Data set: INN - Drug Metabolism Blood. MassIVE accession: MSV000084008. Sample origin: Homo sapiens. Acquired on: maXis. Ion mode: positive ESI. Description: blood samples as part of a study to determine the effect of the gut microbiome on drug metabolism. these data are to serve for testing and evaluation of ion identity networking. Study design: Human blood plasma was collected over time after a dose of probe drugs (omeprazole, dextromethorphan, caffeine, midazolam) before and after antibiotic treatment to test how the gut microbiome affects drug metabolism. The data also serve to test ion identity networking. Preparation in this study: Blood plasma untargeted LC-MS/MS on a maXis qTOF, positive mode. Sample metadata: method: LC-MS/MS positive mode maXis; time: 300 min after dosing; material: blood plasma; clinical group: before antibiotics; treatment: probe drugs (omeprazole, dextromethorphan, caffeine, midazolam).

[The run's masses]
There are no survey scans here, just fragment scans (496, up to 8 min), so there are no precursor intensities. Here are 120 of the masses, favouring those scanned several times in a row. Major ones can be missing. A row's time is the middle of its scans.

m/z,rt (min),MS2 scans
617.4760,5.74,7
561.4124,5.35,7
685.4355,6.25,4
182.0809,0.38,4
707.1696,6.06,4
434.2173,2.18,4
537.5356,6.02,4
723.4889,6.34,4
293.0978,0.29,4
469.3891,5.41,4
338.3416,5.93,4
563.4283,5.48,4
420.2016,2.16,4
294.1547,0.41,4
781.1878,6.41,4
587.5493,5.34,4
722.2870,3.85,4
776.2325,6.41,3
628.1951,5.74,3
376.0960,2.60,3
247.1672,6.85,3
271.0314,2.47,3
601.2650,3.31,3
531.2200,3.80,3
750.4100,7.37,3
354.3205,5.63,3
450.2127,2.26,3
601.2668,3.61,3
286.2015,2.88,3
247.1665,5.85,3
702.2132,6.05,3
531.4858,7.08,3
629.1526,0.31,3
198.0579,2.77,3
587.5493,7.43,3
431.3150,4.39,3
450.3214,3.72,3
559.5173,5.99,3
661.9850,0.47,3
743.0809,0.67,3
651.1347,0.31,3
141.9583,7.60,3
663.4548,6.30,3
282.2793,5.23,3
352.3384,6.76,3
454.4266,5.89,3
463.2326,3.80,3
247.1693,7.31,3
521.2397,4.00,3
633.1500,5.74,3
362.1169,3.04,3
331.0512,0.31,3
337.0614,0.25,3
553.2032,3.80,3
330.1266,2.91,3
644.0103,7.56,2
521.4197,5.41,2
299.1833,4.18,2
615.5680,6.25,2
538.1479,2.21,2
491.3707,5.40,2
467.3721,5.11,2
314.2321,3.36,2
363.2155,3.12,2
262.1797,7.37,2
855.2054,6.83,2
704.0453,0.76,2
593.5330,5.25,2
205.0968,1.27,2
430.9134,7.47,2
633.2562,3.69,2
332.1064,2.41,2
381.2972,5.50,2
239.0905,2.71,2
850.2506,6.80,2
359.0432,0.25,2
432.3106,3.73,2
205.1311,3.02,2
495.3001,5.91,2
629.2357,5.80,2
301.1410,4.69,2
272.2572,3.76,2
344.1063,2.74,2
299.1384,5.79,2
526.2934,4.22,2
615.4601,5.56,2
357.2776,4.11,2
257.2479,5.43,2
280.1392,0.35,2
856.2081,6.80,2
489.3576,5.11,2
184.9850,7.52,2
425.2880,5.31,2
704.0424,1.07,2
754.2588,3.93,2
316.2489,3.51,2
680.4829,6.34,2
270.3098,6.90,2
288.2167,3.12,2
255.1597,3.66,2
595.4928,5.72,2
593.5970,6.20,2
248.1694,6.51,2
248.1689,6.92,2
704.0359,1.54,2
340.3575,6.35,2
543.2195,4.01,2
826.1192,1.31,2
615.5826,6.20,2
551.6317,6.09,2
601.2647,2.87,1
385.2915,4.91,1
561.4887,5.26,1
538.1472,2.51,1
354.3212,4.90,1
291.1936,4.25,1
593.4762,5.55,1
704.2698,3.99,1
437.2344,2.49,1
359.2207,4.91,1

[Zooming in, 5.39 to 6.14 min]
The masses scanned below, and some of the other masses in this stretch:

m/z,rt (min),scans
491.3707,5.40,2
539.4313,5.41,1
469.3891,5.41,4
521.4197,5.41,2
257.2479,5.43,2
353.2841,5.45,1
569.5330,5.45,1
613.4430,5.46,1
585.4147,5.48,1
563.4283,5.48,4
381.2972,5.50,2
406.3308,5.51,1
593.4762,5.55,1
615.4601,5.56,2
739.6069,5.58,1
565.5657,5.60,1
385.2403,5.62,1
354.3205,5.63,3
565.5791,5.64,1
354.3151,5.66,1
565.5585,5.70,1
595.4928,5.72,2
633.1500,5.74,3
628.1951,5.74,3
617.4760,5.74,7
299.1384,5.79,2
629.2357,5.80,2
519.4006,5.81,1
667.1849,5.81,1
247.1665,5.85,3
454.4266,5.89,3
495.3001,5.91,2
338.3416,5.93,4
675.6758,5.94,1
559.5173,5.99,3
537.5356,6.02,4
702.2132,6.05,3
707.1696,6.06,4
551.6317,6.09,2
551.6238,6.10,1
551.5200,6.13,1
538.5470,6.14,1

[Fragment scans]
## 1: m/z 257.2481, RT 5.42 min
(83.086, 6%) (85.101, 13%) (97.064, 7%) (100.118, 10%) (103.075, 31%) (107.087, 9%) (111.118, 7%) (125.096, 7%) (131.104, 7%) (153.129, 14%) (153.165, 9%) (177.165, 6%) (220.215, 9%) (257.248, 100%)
Ion C16H33O2+, likely [M+H]+ of C16H32O2; structure open. Estimated probability 0.87. Class: Fatty Acyls.
Annotated peaks: 257.248: precursor; 177.165: C13H21+; 153.165: C11H21+ (loss of C5H12O2); 125.096: C8H13O+; 111.118: C8H15+ (loss of C8H18O2); 107.087: C8H11+; 103.075: C5H11O2+ (loss of C11H22); 97.064: C6H9O+; 85.101: C6H13+ (loss of C10H20O2); 83.086: C6H11+ (loss of C10H22O2)

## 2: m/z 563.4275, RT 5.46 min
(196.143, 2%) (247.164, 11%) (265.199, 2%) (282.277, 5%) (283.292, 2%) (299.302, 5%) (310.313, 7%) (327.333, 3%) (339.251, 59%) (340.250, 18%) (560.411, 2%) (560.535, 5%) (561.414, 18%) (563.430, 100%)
Ion C32H60NaO6+, likely [M+Na]+ of C32H60O6; structure open. A better scan would help confirm this. Estimated probability 0.71.
Annotated peaks: 563.430: precursor; 265.199: C13H29O5+

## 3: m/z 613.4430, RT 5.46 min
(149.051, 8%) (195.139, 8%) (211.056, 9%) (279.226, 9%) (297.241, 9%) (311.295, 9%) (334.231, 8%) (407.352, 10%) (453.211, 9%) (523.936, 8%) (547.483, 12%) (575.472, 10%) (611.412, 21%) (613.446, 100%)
Best ion formula, uncertain: C38H61O6+. A better scan would help confirm this.

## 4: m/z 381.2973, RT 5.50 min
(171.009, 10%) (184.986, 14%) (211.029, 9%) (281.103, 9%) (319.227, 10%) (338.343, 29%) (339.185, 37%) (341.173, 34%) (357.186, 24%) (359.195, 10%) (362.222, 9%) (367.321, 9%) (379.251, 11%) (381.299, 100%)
Best ion formula, uncertain: C21H42NaO4+. This ion alone may not settle the call. Much of the strong signal is not assigned to this ion.

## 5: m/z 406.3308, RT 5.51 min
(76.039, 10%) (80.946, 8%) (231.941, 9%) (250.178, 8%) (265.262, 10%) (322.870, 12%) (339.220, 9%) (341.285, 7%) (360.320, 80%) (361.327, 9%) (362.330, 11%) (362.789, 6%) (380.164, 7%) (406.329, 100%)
Best ion formula, uncertain: C25H44NO3+. A better scan would help confirm this.

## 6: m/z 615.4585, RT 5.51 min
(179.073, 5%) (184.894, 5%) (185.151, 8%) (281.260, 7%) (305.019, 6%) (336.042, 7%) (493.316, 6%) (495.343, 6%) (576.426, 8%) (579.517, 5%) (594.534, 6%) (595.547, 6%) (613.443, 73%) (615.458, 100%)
Best ion formula, uncertain: C36H64NaO6+. A better scan would help confirm this.

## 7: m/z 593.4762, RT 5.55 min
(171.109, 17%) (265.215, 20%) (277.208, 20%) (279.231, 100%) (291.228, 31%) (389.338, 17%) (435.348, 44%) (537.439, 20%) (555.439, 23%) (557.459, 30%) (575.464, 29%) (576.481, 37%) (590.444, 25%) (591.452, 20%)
Composition C36H65O6+; not identified further. A better scan would help confirm this.

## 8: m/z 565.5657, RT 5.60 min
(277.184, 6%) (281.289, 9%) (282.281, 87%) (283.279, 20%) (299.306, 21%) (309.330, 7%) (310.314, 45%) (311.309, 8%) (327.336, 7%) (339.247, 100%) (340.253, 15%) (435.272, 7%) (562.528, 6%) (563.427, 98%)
Composition C36H73N2O2+; not identified further. Much of the strong signal is not assigned to this ion.

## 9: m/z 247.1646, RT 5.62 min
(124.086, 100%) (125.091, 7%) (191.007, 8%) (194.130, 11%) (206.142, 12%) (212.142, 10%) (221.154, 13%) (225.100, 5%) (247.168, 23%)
Composition C12H19N6+; not identified further. A better scan would help confirm this. Estimated probability 0.93.
Annotated peaks: 247.168: precursor; 206.142: C10H16N5+ (loss of C2H3N); 124.086: C6H10N3+ (loss of C6H9N3)

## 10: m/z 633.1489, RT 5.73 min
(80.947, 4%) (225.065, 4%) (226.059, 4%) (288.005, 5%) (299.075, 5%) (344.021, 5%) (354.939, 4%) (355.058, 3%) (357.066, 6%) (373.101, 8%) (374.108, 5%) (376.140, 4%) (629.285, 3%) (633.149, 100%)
Best ion formula, uncertain: C27H30NaO16+. This ion alone may not settle the call. Estimated probability 0.71.

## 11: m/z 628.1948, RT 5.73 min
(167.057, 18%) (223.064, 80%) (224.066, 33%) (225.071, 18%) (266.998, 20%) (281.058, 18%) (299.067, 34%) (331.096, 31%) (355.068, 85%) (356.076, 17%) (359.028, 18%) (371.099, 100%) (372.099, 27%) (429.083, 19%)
Best ion formula, uncertain: C27H34NO16+. A better scan would help confirm this. Estimated probability 0.75.
Annotated peaks: 429.083: C14H21O15+ (loss of C13H13NO); 371.099: C16H19O10+; 356.076: C18H14NO7+; 331.096: C21H15O4+; 299.067: C20H11O3+; 266.998: C7H7O11+

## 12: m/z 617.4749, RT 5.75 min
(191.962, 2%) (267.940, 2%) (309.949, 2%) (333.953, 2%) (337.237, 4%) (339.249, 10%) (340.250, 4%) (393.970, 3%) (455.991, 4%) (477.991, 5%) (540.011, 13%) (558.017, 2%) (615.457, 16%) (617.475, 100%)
Best ion formula, uncertain: C36H66NaO6+. A better scan would help confirm this.

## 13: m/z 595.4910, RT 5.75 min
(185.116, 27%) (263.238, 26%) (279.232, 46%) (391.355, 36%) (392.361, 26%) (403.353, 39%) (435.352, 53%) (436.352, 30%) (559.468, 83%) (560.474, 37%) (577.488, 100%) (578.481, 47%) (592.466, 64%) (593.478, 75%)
Best ion formula, uncertain: C36H67O6+. Estimated probability 0.78.
Annotated peaks: 577.488: C36H65O5+ (loss of H2O); 559.468: C36H63O4+ (loss of 2 H2O); 435.352: C27H47O4+ (loss of C9H20O2); 403.353: C27H47O2+ (loss of C9H20O4); 391.355: C26H47O2+; 279.232: C18H31O2+; 263.238: C18H31O+; 185.116: C10H17O3+

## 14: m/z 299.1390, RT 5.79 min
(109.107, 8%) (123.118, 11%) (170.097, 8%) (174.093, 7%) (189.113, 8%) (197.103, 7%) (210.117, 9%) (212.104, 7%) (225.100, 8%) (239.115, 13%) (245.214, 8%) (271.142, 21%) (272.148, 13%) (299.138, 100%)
Best ion formula, uncertain: C17H19N2O3+. A better scan would help confirm this.

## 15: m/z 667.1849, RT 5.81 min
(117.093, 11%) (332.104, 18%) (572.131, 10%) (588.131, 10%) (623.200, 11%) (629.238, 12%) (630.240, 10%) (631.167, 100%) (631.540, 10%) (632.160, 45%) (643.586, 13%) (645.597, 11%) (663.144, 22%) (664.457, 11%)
Neutral losses: 2 H2O to 631.167, CO2 to 623.200. Fragments with one fitting formula: 117.093 C6H13O2+.

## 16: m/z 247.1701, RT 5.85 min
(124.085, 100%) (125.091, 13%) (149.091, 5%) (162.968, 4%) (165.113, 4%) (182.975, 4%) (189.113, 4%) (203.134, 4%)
Best ion formula, uncertain: C16H23O2+. A better scan would help confirm this. Much of the strong signal is not assigned to this ion.

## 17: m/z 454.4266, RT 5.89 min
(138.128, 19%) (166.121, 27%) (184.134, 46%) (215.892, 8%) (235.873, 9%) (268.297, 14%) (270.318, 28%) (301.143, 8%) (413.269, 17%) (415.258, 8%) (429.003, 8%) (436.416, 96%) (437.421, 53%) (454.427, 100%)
[M+H]+ of C28H55NO3; a weak lead is 10-(octadecylamino)-10-oxodecanoic acid, CCCCCCCCCCCCCCCCCCNC(=O)CCCCCCCCC(=O)O or something close to it. Estimated probability 0.61. Class: Fatty Acyls.
Annotated peaks: 454.427: precursor; 436.416: C28H54NO2+ (loss of H2O); 270.318: C18H40N+ (loss of C10H16O3); 184.134: C10H18NO2+; 166.121: C10H16NO+; 138.128: C9H16N+

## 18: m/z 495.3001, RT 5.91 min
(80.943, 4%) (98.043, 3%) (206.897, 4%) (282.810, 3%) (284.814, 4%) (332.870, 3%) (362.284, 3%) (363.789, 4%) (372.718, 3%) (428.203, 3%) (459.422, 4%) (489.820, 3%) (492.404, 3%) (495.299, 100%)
Composition C29H45NaO3P+; not identified further. This ion alone may not settle the call.

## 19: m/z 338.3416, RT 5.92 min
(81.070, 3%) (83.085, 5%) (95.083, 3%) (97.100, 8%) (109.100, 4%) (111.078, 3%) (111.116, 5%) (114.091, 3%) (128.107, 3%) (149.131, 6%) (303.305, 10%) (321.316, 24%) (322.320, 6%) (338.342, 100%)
FA 22:1 amide, C22H43NO, [M+H]+ (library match). Belongs to fatty acid amide.
Annotated peaks: 338.342: precursor; 321.316: C22H41O+ (loss of NH3); 303.305: C22H39+ (loss of H2O + NH3); 149.131: C11H17+; 128.107: C7H14NO+; 114.091: C6H12NO+; 111.116: C8H15+; 109.100: C8H13+; 97.100: C7H13+; 83.085: C6H11+; 81.070: C6H9+

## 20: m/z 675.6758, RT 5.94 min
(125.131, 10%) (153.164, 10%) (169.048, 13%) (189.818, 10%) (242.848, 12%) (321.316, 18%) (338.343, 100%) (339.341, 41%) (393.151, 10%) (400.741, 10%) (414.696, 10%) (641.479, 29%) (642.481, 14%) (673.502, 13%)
Comes out with scan 19, and together they fit one molecule, C22H43NO, as [M+H]+ there and [2M+H]+ here. The ion is then C44H87N2O2+.

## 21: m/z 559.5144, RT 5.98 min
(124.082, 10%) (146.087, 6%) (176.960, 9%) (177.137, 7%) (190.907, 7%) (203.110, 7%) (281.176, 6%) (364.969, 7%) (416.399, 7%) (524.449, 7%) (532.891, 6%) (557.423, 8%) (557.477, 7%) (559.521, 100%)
Best ion formula, uncertain: C34H68N2NaO2+. This ion alone may not settle the call.

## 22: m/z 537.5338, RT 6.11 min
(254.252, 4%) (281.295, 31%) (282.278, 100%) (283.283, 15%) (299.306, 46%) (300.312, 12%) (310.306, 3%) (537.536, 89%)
[M+H]+ of C34H68N2O2; a weak lead is N-[2-(hexadecanoylamino)ethyl]hexadecanamide, CCCCCCCCCCCCCCCC(=O)NCCNC(=O)CCCCCCCCCCCCCCC or something close to it. Estimated probability 0.67. Class: Fatty Acyls.
Annotated peaks: 537.536: precursor; 299.306: C18H39N2O+; 282.278: C18H36NO+; 281.295: C18H37N2+

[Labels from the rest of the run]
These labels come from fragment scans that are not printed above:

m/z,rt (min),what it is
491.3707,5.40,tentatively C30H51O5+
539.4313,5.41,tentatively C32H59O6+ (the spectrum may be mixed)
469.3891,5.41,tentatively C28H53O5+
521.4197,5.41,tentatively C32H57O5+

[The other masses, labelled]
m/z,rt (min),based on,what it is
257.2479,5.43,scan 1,probably C16H32O2 [M+H]+
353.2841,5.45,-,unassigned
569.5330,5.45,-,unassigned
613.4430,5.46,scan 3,tentatively C38H61O6+
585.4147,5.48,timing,probably [M+2Na-H]+ of the molecule that gives 563.4283 (C32H60O6)
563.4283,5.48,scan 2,probably C32H60O6 [M+Na]+
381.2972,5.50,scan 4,tentatively C21H42NaO4+ (the spectrum may be mixed)
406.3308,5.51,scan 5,tentatively C25H44NO3+
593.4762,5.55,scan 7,probably C36H65O6+
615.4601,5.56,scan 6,tentatively C36H64NaO6+
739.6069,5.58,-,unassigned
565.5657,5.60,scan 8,probably C36H73N2O2+ (the spectrum may be mixed)
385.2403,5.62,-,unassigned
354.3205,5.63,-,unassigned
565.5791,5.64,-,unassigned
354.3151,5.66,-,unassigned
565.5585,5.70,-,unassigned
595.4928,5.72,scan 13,tentatively C36H67O6+
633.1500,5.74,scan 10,tentatively C27H30NaO16+
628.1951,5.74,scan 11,tentatively C27H34NO16+
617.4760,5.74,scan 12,tentatively C36H66NaO6+
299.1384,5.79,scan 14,tentatively C17H19N2O3+
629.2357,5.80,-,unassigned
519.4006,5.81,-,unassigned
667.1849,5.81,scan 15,unassigned
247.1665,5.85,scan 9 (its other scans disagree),probably C12H19N6+
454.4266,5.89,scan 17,"tentatively 10-(octadecylamino)-10-oxodecanoic acid or an isomer, C28H55NO3 [M+H]+, usually a lab contaminant"
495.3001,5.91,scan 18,probably C29H45NaO3P+
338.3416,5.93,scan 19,"putatively FA 22:1 amide, C22H43NO [M+H]+, usually a lab contaminant"
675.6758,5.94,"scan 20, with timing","probably [2M+H]+ of the molecule that gives 338.3416 (putatively FA 22:1 amide), usually a lab contaminant"
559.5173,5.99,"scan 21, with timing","probably [M+Na]+ of the molecule that gives 537.5356 (tentatively N-[2-(hexadecanoylamino)ethyl]hexadecanamide or an isomer), usually a lab contaminant"
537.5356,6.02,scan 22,"tentatively N-[2-(hexadecanoylamino)ethyl]hexadecanamide or an isomer, C34H68N2O2 [M+H]+, usually a lab contaminant"
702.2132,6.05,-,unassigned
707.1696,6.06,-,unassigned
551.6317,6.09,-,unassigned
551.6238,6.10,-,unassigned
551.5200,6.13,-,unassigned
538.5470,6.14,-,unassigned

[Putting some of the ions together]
- At 5.48 min, 2 masses probably come from one molecule, C32H60O6: 563.4283 [M+Na]+ and 585.4147 [M+2Na-H]+.
- At 5.93 min, 2 masses probably come from one molecule, putatively FA 22:1 amide (C22H43NO), usually a lab contaminant: 338.3416 [M+H]+ and 675.6758 [2M+H]+.
- At 6.02 min, 2 masses probably come from one molecule, tentatively N-[2-(hexadecanoylamino)ethyl]hexadecanamide or an isomer (C34H68N2O2), usually a lab contaminant: 537.5356 [M+H]+ and 559.5173 [M+Na]+.